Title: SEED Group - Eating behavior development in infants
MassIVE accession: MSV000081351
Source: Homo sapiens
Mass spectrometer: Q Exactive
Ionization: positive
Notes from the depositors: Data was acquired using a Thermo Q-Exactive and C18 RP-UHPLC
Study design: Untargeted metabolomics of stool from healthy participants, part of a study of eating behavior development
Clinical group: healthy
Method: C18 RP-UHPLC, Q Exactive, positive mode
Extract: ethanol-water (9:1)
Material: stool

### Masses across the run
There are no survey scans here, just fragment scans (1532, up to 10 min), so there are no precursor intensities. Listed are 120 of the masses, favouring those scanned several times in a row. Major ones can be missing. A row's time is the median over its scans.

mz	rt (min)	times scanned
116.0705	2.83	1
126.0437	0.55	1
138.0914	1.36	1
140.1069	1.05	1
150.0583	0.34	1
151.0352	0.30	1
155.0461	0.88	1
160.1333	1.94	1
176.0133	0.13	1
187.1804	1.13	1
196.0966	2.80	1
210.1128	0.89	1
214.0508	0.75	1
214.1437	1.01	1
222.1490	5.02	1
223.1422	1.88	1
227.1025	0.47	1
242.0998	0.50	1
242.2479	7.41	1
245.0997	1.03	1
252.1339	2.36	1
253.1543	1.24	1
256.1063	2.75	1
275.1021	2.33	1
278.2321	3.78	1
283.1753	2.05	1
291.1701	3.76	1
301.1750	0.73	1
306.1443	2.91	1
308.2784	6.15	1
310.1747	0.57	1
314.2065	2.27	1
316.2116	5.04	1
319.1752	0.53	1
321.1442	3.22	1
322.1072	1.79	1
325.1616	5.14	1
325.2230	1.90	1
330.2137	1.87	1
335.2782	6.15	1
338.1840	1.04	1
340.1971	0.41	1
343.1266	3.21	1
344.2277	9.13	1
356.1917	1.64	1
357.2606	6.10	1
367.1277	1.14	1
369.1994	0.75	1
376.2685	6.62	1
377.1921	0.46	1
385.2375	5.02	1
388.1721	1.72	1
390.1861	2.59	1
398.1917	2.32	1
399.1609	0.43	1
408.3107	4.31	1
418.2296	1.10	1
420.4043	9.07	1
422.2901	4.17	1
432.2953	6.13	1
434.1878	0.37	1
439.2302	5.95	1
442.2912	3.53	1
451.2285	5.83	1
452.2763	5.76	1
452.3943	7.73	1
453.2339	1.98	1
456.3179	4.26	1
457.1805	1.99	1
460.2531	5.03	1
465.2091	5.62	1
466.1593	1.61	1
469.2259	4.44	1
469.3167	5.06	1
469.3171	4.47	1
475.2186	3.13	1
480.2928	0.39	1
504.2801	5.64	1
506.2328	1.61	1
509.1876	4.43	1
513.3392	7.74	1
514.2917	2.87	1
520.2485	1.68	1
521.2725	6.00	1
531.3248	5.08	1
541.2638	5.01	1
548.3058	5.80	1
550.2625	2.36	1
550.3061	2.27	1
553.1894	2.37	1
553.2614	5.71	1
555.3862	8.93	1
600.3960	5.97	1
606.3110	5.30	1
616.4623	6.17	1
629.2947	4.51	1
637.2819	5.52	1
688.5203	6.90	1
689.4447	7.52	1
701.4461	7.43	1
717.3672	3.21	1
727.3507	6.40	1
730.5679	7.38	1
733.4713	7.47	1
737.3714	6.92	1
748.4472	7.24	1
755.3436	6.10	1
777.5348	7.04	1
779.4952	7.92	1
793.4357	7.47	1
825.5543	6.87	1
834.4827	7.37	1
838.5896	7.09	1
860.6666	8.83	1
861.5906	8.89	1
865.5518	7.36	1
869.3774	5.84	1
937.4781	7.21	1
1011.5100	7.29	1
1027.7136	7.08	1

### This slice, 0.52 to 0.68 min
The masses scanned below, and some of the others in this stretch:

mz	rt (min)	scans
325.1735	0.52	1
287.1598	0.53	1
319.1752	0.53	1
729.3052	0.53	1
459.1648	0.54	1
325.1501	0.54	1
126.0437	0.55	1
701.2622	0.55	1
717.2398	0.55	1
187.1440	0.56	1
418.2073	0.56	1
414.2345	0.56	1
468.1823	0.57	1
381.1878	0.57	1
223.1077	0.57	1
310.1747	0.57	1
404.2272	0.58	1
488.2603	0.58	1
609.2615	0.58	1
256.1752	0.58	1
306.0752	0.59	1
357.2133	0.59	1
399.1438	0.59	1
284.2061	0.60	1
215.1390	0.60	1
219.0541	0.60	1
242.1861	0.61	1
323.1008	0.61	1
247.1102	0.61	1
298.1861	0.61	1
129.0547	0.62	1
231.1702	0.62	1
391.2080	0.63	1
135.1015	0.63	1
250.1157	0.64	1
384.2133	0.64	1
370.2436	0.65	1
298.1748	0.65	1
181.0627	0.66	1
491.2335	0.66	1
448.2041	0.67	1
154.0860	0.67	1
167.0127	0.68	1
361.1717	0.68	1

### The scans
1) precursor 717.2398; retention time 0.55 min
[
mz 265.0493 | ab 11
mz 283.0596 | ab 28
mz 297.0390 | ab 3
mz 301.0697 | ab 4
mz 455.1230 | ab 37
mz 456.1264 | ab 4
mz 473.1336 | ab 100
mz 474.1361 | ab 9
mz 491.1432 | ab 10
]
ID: Candidate ion formulas, none certain: C36H37N4O12+, score 0.09.

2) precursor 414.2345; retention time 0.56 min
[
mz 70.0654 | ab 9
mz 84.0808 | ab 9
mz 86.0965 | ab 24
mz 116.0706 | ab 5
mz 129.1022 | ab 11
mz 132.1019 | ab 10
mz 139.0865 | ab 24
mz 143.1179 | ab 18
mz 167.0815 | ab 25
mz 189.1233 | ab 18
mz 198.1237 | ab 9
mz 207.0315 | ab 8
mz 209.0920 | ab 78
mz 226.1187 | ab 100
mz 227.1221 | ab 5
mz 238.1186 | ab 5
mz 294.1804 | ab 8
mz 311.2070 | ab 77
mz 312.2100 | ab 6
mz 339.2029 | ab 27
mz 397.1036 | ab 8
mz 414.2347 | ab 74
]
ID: C18H32N5O6+; most likely C18H31N5O6 as [M+H]+. No structure assigned. Confidence 0.94.
Fragment ions:
  414.2347 precursor
  339.2029 C16H27N4O4+
  311.2070 C15H27N4O3+
  294.1804 C15H24N3O3+
  238.1186 C11H16N3O3+
  226.1187 C10H16N3O3+
  209.0920 C10H13N2O3+
  198.1237 C9H16N3O2+
  189.1233 C8H17N2O3+
  167.0815 C8H11N2O2+
  143.1179 C7H15N2O+
  139.0865 C7H11N2O+
  132.1019 C6H14NO2+
  129.1022 C6H13N2O+
  116.0706 C5H10NO2+
  86.0965 C5H12N+
  84.0808 C5H10N+
  70.0654 C4H8N+

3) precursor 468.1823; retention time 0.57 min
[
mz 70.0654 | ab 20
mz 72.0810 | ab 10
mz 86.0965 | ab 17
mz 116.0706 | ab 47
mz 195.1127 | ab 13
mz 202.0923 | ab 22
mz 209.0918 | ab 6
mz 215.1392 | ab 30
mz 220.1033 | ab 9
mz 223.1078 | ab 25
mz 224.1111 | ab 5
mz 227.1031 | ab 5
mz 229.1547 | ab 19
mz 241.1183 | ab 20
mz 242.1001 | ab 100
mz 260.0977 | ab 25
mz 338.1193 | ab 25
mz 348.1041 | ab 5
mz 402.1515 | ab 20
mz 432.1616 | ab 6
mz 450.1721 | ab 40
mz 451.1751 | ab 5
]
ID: Precursor loses H2O to 450.1721. Fragments with one fitting formula: 116.0706 C5H10NO2+, 86.0965 C5H12N+, 72.0810 C4H10N+, 70.0654 C4H8N+.

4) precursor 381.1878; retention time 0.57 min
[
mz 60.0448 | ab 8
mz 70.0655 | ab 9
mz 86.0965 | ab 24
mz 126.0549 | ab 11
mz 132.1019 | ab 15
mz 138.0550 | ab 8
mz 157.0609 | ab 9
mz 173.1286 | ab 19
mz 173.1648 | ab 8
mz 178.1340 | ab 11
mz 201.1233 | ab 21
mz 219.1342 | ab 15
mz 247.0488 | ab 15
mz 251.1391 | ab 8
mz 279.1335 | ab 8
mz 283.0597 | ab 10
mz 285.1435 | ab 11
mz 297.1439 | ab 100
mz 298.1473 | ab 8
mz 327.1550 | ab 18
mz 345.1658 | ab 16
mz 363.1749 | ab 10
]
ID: C15H29N2O9+; most likely C15H28N2O9 as [M+H]+. No structure assigned. Confidence 0.90.
Ranked candidates for C15H28N2O9 [M+H]+:
  CC(C)CC(NC(=O)C(CO)NCC(=O)C(O)C(O)C(O)CO)C(=O)O (in silico) 0.10
  not listed 0.90
Fragment ions:
  363.1749 C15H27N2O8+
  345.1658 C15H25N2O7+
  327.1550 C15H23N2O6+
  297.1439 C14H21N2O5+
  285.1435 C13H21N2O5+
  279.1335 C14H19N2O4+
  251.1391 C13H19N2O3+
  219.1342 C9H19N2O4+
  201.1233 C9H17N2O3+
  173.1648 C9H21N2O+
  173.1286 C8H17N2O2+
  157.0609 C6H9N2O3+
  138.0550 C7H8NO2+
  132.1019 C6H14NO2+
  126.0549 C6H8NO2+
  86.0965 C5H12N+
  70.0655 C4H8N+
  60.0448 C2H6NO+

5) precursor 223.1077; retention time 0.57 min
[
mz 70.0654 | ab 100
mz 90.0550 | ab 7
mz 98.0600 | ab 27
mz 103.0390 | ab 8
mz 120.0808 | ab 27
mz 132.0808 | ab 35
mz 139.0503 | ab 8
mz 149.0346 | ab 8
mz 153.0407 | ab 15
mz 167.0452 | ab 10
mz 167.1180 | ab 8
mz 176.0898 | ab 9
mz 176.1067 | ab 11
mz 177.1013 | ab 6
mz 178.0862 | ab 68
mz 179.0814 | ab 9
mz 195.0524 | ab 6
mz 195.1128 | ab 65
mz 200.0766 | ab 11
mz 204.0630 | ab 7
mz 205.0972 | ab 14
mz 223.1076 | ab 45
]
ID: The ion is C11H15N2O3+. Confidence 0.99.
Fragment ions:
  223.1076 precursor
  205.0972 C11H13N2O2+
  195.1128 C10H15N2O2+
  179.0814 C9H11N2O2+
  178.0862 C10H12NO2+
  177.1013 C10H13N2O+
  167.1180 C9H15N2O+
  167.0452 C7H7N2O3+
  149.0346 C7H5N2O2+
  139.0503 C6H7N2O2+
  132.0808 C9H10N+
  120.0808 C8H10N+
  103.0390 C4H7O3+
  98.0600 C5H8NO+
  90.0550 C3H8NO2+
  70.0654 C4H8N+

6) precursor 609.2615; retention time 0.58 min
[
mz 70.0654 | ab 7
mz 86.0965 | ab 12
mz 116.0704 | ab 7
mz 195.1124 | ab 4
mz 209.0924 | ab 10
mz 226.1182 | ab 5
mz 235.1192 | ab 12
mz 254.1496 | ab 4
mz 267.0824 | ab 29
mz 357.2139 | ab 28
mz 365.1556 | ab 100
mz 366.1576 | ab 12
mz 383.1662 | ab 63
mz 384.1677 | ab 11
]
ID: Candidate ion formulas, none certain: C24H41N4O14+, score 0.48. Fragments with one fitting formula: 116.0704 C5H10NO2+, 86.0965 C5H12N+, 70.0654 C4H8N+.

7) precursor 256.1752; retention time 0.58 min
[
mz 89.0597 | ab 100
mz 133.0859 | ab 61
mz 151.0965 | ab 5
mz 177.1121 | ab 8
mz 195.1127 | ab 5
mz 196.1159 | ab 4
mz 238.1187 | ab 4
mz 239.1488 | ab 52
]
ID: Likely pentaethylene glycol, OCCOCCOCCOCCOCCO or a close isomer (C10H22O6, [M+NH4]+). Confidence 0.75. Likely class: Organooxygen compounds.
Ranked candidates for C10H22O6 [M+NH4]+:
  pentaethylene glycol, OCCOCCOCCOCCOCCO 0.45
  not listed 0.55
Fragment ions:
  239.1488 C10H23O6+
  177.1121 C8H17O4+
  151.0965 C6H15O4+
  89.0597 C4H9O2+

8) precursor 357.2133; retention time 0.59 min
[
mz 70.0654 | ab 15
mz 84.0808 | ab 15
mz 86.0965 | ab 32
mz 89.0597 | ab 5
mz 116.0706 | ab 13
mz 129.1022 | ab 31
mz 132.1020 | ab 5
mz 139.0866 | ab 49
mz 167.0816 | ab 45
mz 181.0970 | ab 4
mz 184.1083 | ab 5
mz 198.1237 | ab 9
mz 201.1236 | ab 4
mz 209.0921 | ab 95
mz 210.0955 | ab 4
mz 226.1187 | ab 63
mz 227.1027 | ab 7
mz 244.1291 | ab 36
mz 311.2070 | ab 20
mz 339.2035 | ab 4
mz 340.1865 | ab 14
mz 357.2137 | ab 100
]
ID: The ion is C16H29N4O5+. Confidence 0.99.
Fragment ions:
  357.2137 precursor
  340.1865 C16H26N3O5+
  339.2035 C16H27N4O4+
  311.2070 C15H27N4O3+
  244.1291 C10H18N3O4+
  227.1027 C10H15N2O4+
  226.1187 C10H16N3O3+
  209.0921 C10H13N2O3+
  201.1236 C9H17N2O3+
  198.1237 C9H16N3O2+
  184.1083 C8H14N3O2+
  181.0970 C9H13N2O2+
  167.0816 C8H11N2O2+
  139.0866 C7H11N2O+
  132.1020 C6H14NO2+
  129.1022 C6H13N2O+
  116.0706 C5H10NO2+
  89.0597 C4H9O2+
  86.0965 C5H12N+
  84.0808 C5H10N+
  70.0654 C4H8N+

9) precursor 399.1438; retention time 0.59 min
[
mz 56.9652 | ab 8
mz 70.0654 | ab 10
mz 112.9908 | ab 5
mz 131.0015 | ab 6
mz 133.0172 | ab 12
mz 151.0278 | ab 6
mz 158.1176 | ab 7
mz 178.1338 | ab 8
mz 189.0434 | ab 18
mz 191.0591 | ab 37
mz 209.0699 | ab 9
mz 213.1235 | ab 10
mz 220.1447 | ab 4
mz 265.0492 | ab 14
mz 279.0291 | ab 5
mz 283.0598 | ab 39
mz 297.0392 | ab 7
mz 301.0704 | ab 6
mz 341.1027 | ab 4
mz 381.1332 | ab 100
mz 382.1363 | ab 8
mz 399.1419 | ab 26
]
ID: Likely S-adenosyl-L-methionine, C[S+](CCC(N)C(=O)O)CC1OC(n2cnc3c(N)ncnc32)C(O)C1O or a close isomer (C15H23N6O5S, [M]+). A better scan would help confirm this. Confidence 0.75.
Fragment ions:
  399.1419 precursor
  381.1332 C15H21N6O4S+
  341.1027 C12H17N6O4S+
  301.0704 C9H13N6O4S+
  297.0392 C9H9N6O4S+
  283.0598 C9H11N6O3S+
  265.0492 C9H9N6O2S+
  220.1447 C12H18N3O+
  213.1235 C10H17N2O3+
  209.0699 C5H13N4O3S+
  191.0591 C5H11N4O2S+
  189.0434 C5H9N4O2S+
  178.1338 C10H16N3+
  158.1176 C8H16NO2+
  70.0654 C4H8N+

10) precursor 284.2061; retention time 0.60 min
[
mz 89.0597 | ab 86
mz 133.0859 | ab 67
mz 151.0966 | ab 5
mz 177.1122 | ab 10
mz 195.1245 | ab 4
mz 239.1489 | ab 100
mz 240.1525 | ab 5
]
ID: [M+NH4]+ of C12H26O6; best candidate, uncertain: 3,6,9,12,15-Pentaoxaheptadecan-1-ol, CCOCCOCCOCCOCCOCCO. Confidence 0.55.
Ranked candidates for C12H26O6 [M+NH4]+:
  3,6,9,12,15-Pentaoxaheptadecan-1-ol, CCOCCOCCOCCOCCOCCO 0.55
  not listed 0.45
Fragment ions:
  239.1489 C10H23O6+
  151.0966 C6H15O4+
  89.0597 C4H9O2+

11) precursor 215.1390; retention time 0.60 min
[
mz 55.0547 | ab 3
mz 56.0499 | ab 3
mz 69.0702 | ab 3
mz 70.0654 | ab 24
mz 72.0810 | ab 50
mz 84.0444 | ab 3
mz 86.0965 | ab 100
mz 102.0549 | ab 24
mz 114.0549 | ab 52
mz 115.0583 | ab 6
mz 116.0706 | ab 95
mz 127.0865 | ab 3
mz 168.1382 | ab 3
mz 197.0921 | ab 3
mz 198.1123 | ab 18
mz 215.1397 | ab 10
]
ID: The ion is C10H19N2O3+. A better scan would help confirm this. Confidence 0.98.
Fragment ions:
  215.1397 precursor
  198.1123 C10H16NO3+
  116.0706 C5H10NO2+
  114.0549 C5H8NO2+
  102.0549 C4H8NO2+
  86.0965 C5H12N+
  72.0810 C4H10N+
  70.0654 C4H8N+

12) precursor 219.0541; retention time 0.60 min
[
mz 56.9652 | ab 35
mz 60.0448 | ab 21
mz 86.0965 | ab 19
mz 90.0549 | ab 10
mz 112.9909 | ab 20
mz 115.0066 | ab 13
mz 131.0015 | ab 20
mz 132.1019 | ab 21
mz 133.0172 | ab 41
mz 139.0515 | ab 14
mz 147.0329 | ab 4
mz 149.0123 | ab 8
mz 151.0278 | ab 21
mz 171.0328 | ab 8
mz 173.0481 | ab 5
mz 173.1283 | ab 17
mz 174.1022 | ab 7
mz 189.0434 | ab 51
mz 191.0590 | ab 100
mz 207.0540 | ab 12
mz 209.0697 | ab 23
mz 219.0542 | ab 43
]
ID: Likely calcium adduct ion: CaC7H15O5+. A better scan would help confirm this. Confidence 0.95.

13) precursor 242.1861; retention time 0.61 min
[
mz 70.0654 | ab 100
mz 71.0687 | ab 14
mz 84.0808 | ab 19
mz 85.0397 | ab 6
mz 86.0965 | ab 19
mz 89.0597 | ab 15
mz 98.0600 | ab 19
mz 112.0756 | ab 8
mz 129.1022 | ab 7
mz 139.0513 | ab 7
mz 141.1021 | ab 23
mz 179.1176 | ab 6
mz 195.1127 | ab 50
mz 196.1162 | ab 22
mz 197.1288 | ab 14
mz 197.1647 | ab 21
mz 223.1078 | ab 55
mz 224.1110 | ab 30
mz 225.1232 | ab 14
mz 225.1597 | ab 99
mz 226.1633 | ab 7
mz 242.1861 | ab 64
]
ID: Best ion formula, uncertain: C12H24N3O2+. Confidence 0.83.
Fragment ions:
  242.1861 precursor
  225.1597 C12H21N2O2+
  197.1647 C11H21N2O+
  197.1288 C10H17N2O2+
  179.1176 C10H15N2O+
  141.1021 C7H13N2O+
  129.1022 C6H13N2O+
  112.0756 C6H10NO+
  98.0600 C5H8NO+
  86.0965 C5H12N+
  85.0397 C3H5N2O+
  84.0808 C5H10N+
  70.0654 C4H8N+

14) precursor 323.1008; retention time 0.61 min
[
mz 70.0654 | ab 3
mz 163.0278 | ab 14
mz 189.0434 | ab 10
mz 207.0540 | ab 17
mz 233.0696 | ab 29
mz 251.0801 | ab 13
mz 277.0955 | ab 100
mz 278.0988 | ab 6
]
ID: Reads as metal adduct ion. Confidence 0.51.

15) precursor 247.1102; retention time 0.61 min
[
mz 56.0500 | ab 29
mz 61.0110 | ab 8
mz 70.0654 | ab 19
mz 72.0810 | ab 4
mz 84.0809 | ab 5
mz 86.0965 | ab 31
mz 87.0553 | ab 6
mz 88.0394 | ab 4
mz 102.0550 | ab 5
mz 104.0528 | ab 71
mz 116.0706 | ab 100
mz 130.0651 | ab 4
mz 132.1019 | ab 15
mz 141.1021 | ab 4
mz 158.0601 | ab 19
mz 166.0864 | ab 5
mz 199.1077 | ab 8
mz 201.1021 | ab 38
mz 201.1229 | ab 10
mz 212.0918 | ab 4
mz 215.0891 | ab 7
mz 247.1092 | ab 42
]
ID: Likely Methionylproline, CSCCC(N)C(=O)N1CCCC1C(=O)O or a close isomer (C10H18N2O3S, [M+H]+). Confidence 0.73.
Fragment ions:
  247.1092 precursor
  201.1229 C9H17N2O3+
  199.1077 C9H15N2O3+
  166.0864 C9H12NO2+
  132.1019 C6H14NO2+
  130.0651 C9H8N+
  116.0706 C5H10NO2+
  104.0528 C4H10NS+
  102.0550 C4H8NO2+
  88.0394 C3H6NO2+
  87.0553 C3H7N2O+
  86.0965 C5H12N+
  84.0809 C5H10N+
  72.0810 C4H10N+
  70.0654 C4H8N+
  61.0110 C2H5S+
  56.0500 C3H6N+

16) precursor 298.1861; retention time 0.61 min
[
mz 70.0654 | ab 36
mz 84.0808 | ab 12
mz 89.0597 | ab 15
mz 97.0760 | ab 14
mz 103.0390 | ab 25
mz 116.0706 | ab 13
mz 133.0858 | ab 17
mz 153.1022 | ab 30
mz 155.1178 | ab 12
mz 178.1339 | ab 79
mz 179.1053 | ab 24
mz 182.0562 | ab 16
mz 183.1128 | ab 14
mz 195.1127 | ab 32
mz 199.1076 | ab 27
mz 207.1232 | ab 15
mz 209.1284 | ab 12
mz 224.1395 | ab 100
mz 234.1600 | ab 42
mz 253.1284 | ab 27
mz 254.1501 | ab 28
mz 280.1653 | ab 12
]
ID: The ion is C12H28NO7+. A better scan would help confirm this. Some main peaks are unassigned, so the spectrum may be mixed.

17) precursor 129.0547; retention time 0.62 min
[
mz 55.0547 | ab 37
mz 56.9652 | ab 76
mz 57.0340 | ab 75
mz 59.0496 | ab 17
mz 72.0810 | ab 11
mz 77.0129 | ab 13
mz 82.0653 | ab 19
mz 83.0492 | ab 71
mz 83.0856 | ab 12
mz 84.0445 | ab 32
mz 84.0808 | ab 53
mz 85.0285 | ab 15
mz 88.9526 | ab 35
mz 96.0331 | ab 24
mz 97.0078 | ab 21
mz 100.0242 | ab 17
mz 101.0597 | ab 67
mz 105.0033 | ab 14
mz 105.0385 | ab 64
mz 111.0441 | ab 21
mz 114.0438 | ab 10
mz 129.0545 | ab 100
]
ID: Precursor loses H2O to 111.0441, CO to 101.0597, CH2O2 to 83.0492, C2H2O3 to 55.0547. Fragments with one fitting formula: 111.0441 C6H7O2+, 101.0597 C5H9O2+, 85.0285 C4H5O2+, 84.0445 C4H6NO+, 83.0492 C5H7O+, 59.0496 C3H7O+, 57.0340 C3H5O+, 55.0547 C4H7+.

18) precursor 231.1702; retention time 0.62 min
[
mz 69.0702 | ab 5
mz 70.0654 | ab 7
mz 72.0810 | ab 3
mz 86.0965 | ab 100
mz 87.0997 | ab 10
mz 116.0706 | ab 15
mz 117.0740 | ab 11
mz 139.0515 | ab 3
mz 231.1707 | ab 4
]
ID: [M+H]+ of C11H22N2O3; a weak lead is H-Ile-Val-OH, CCC(C)C(N)C(=O)NC(C(=O)O)C(C)C or something close to it. Confidence 0.50.
Fragment ions:
  231.1707 precursor
  116.0706 C5H10NO2+
  86.0965 C5H12N+
  70.0654 C4H8N+
  69.0702 C5H9+

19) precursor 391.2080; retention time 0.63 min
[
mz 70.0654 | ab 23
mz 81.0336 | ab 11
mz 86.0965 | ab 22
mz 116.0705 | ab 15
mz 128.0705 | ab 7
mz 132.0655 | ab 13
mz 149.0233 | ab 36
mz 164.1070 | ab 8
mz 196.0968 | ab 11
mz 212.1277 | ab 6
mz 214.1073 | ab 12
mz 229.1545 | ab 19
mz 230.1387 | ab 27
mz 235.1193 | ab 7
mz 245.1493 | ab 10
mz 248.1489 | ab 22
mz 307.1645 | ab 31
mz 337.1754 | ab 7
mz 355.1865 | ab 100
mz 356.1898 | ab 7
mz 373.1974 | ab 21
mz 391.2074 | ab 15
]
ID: C17H31N2O8+; most likely C17H30N2O8 as [M+H]+. No structure assigned. Confidence 0.89. Likely class: Carboxylic acids and derivatives. A better scan would help confirm this.
Fragment ions:
  391.2074 precursor
  373.1974 C17H29N2O7+
  355.1865 C17H27N2O6+
  337.1754 C17H25N2O5+
  307.1645 C16H23N2O4+
  248.1489 C11H22NO5+
  245.1493 C11H21N2O4+
  230.1387 C11H20NO4+
  229.1545 C11H21N2O3+
  214.1073 C10H16NO4+
  212.1277 C11H18NO3+
  196.0968 C10H14NO3+
  164.1070 C10H14NO+
  149.0233 C8H5O3+
  132.0655 C5H10NO3+
  128.0705 C6H10NO2+
  116.0705 C5H10NO2+
  86.0965 C5H12N+
  81.0336 C5H5O+
  70.0654 C4H8N+

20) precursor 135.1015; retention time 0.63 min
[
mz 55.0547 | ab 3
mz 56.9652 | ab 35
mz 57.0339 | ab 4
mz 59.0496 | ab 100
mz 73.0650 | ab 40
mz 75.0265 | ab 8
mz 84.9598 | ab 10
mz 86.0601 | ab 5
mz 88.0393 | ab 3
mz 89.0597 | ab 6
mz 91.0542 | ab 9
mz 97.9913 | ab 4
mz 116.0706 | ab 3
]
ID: C6H15O3+; most likely C6H14O3 as [M+H]+. No structure assigned. Confidence 0.95.
Fragment ions:
  89.0597 C4H9O2+
  73.0650 C4H9O+
  59.0496 C3H7O+

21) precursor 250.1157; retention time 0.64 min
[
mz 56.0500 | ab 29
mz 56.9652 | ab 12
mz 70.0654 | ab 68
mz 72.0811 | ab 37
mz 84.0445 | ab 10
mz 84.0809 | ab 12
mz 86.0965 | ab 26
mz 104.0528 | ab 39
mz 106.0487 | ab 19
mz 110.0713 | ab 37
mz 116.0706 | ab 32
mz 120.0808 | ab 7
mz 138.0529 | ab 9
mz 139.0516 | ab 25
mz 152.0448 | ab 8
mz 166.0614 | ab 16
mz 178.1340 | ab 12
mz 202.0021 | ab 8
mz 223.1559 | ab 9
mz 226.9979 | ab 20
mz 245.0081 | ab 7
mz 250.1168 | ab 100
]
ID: Fragments with one fitting formula: 120.0808 C8H10N+, 116.0706 C5H10NO2+, 110.0713 C5H8N3+, 86.0965 C5H12N+, 84.0809 C5H10N+, 84.0445 C4H6NO+, 72.0811 C4H10N+, 70.0654 C4H8N+, 56.0500 C3H6N+.

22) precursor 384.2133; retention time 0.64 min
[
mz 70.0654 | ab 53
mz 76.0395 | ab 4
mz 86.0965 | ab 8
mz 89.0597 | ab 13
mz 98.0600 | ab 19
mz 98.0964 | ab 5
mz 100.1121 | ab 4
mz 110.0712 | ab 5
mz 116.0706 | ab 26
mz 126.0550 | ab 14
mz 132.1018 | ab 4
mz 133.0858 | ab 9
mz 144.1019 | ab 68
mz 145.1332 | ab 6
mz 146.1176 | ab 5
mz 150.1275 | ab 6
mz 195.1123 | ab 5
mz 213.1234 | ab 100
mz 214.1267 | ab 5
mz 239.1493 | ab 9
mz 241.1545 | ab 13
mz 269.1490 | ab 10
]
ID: C18H30N3O6+; most likely C18H29N3O6 as [M+H]+. No structure assigned. Confidence 0.94.
Ranked candidates for C18H29N3O6 [M+H]+:
  CC(O)C(=O)NC(C(=O)N1CCCC1C(=O)N1CCCC1C(=O)O)C(C)C (in silico) 0.10
  not listed 0.90
Fragment ions:
  269.1490 C13H21N2O4+
  241.1545 C12H21N2O3+
  239.1493 C10H23O6+
  213.1234 C10H17N2O3+
  195.1123 C10H15N2O2+
  150.1275 C10H16N+
  146.1176 C7H16NO2+
  145.1332 C7H17N2O+
  144.1019 C7H14NO2+
  132.1018 C6H14NO2+
  126.0550 C6H8NO2+
  116.0706 C5H10NO2+
  110.0712 C5H8N3+
  100.1121 C6H14N+
  98.0964 C6H12N+
  98.0600 C5H8NO+
  89.0597 C4H9O2+
  86.0965 C5H12N+
  70.0654 C4H8N+

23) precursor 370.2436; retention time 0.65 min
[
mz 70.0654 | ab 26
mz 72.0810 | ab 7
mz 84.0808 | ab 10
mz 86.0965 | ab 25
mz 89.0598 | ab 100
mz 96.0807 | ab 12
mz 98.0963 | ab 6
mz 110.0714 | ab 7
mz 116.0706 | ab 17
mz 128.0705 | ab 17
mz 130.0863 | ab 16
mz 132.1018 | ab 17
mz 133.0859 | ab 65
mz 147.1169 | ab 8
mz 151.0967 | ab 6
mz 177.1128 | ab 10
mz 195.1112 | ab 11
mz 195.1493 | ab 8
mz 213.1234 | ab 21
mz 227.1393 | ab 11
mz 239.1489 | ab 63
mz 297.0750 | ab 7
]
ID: Best ion formula, uncertain: C17H32N5O4+. This ion alone may not settle the call. Confidence 0.51.
Fragment ions:
  227.1393 C11H19N2O3+
  213.1234 C10H17N2O3+
  195.1493 C11H19N2O+
  195.1112 C8H13N5O+•
  151.0967 C6H15O4+
  147.1169 C11H15+
  132.1018 C6H14NO2+
  130.0863 C6H12NO2+
  128.0705 C6H10NO2+
  116.0706 C5H10NO2+
  110.0714 C5H8N3+
  98.0963 C6H12N+
  96.0807 C6H10N+
  86.0965 C5H12N+
  84.0808 C5H10N+
  72.0810 C4H10N+
  70.0654 C4H8N+

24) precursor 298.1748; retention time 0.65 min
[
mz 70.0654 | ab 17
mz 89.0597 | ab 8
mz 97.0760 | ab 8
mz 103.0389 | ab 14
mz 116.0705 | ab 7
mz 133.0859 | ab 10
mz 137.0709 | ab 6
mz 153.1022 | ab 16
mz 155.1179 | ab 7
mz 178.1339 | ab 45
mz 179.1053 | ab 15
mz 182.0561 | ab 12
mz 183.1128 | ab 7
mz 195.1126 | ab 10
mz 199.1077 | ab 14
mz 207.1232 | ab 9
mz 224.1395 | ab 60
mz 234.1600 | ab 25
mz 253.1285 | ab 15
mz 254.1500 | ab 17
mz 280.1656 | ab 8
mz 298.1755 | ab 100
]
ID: Best ion formula, uncertain: C14H24N3O4+. Confidence 0.61.
Fragment ions:
  298.1755 precursor
  280.1656 C14H22N3O3+
  254.1500 C12H20N3O3+
  234.1600 C13H20N3O+
  224.1395 C11H18N3O2+
  199.1077 C9H15N2O3+
  195.1126 C10H15N2O2+
  183.1128 C9H15N2O2+
  182.0561 C7H8N3O3+
  179.1053 C9H13N3O+•
  178.1339 C10H16N3+
  155.1179 C8H15N2O+
  153.1022 C8H13N2O+
  137.0709 C7H9N2O+
  116.0705 C5H10NO2+
  103.0389 C4H7O3+
  97.0760 C5H9N2+
  70.0654 C4H8N+

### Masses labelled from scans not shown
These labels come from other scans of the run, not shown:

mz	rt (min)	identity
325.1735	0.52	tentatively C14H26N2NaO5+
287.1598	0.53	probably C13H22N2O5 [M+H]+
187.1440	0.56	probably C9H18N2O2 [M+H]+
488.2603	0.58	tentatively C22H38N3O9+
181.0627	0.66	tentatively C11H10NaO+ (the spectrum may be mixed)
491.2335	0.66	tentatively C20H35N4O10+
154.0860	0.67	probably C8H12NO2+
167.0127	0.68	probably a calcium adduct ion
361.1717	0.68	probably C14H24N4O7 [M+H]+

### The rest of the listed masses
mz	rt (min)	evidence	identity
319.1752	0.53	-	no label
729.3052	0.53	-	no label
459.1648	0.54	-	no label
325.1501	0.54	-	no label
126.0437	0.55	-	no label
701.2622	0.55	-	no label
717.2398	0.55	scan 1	no label
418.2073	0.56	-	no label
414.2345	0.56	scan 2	probably C18H31N5O6 [M+H]+
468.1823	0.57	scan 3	no label
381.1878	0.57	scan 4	probably C15H28N2O9 [M+H]+
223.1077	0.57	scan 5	C11H15N2O3+
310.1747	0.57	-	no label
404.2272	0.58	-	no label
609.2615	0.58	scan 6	no label
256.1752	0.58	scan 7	likely pentaethylene glycol or an isomer, C10H22O6 [M+NH4]+, usually a lab contaminant
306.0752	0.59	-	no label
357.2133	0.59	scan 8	C16H29N4O5+
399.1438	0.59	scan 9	likely S-adenosyl-L-methionine or an isomer, C15H23N6O5S [M]+
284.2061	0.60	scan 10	tentatively 3,6,9,12,15-Pentaoxaheptadecan-1-ol, C12H26O6 [M+NH4]+, usually a lab contaminant
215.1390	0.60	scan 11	probably C10H19N2O3+
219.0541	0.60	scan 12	probably a calcium adduct ion
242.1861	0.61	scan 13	tentatively C12H24N3O2+
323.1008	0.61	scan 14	probably a metal adduct ion
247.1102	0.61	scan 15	likely Methionylproline or an isomer, C10H18N2O3S [M+H]+
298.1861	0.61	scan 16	probably C12H28NO7+ (the spectrum may be mixed)
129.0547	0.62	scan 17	no label
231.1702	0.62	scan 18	tentatively H-Ile-Val-OH or an isomer, C11H22N2O3 [M+H]+
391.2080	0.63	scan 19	probably C17H30N2O8 [M+H]+
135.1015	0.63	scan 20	probably C6H14O3 [M+H]+
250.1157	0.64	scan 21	no label
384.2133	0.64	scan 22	probably C18H29N3O6 [M+H]+
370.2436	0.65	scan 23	tentatively C17H32N5O4+
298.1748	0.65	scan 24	tentatively C14H24N3O4+
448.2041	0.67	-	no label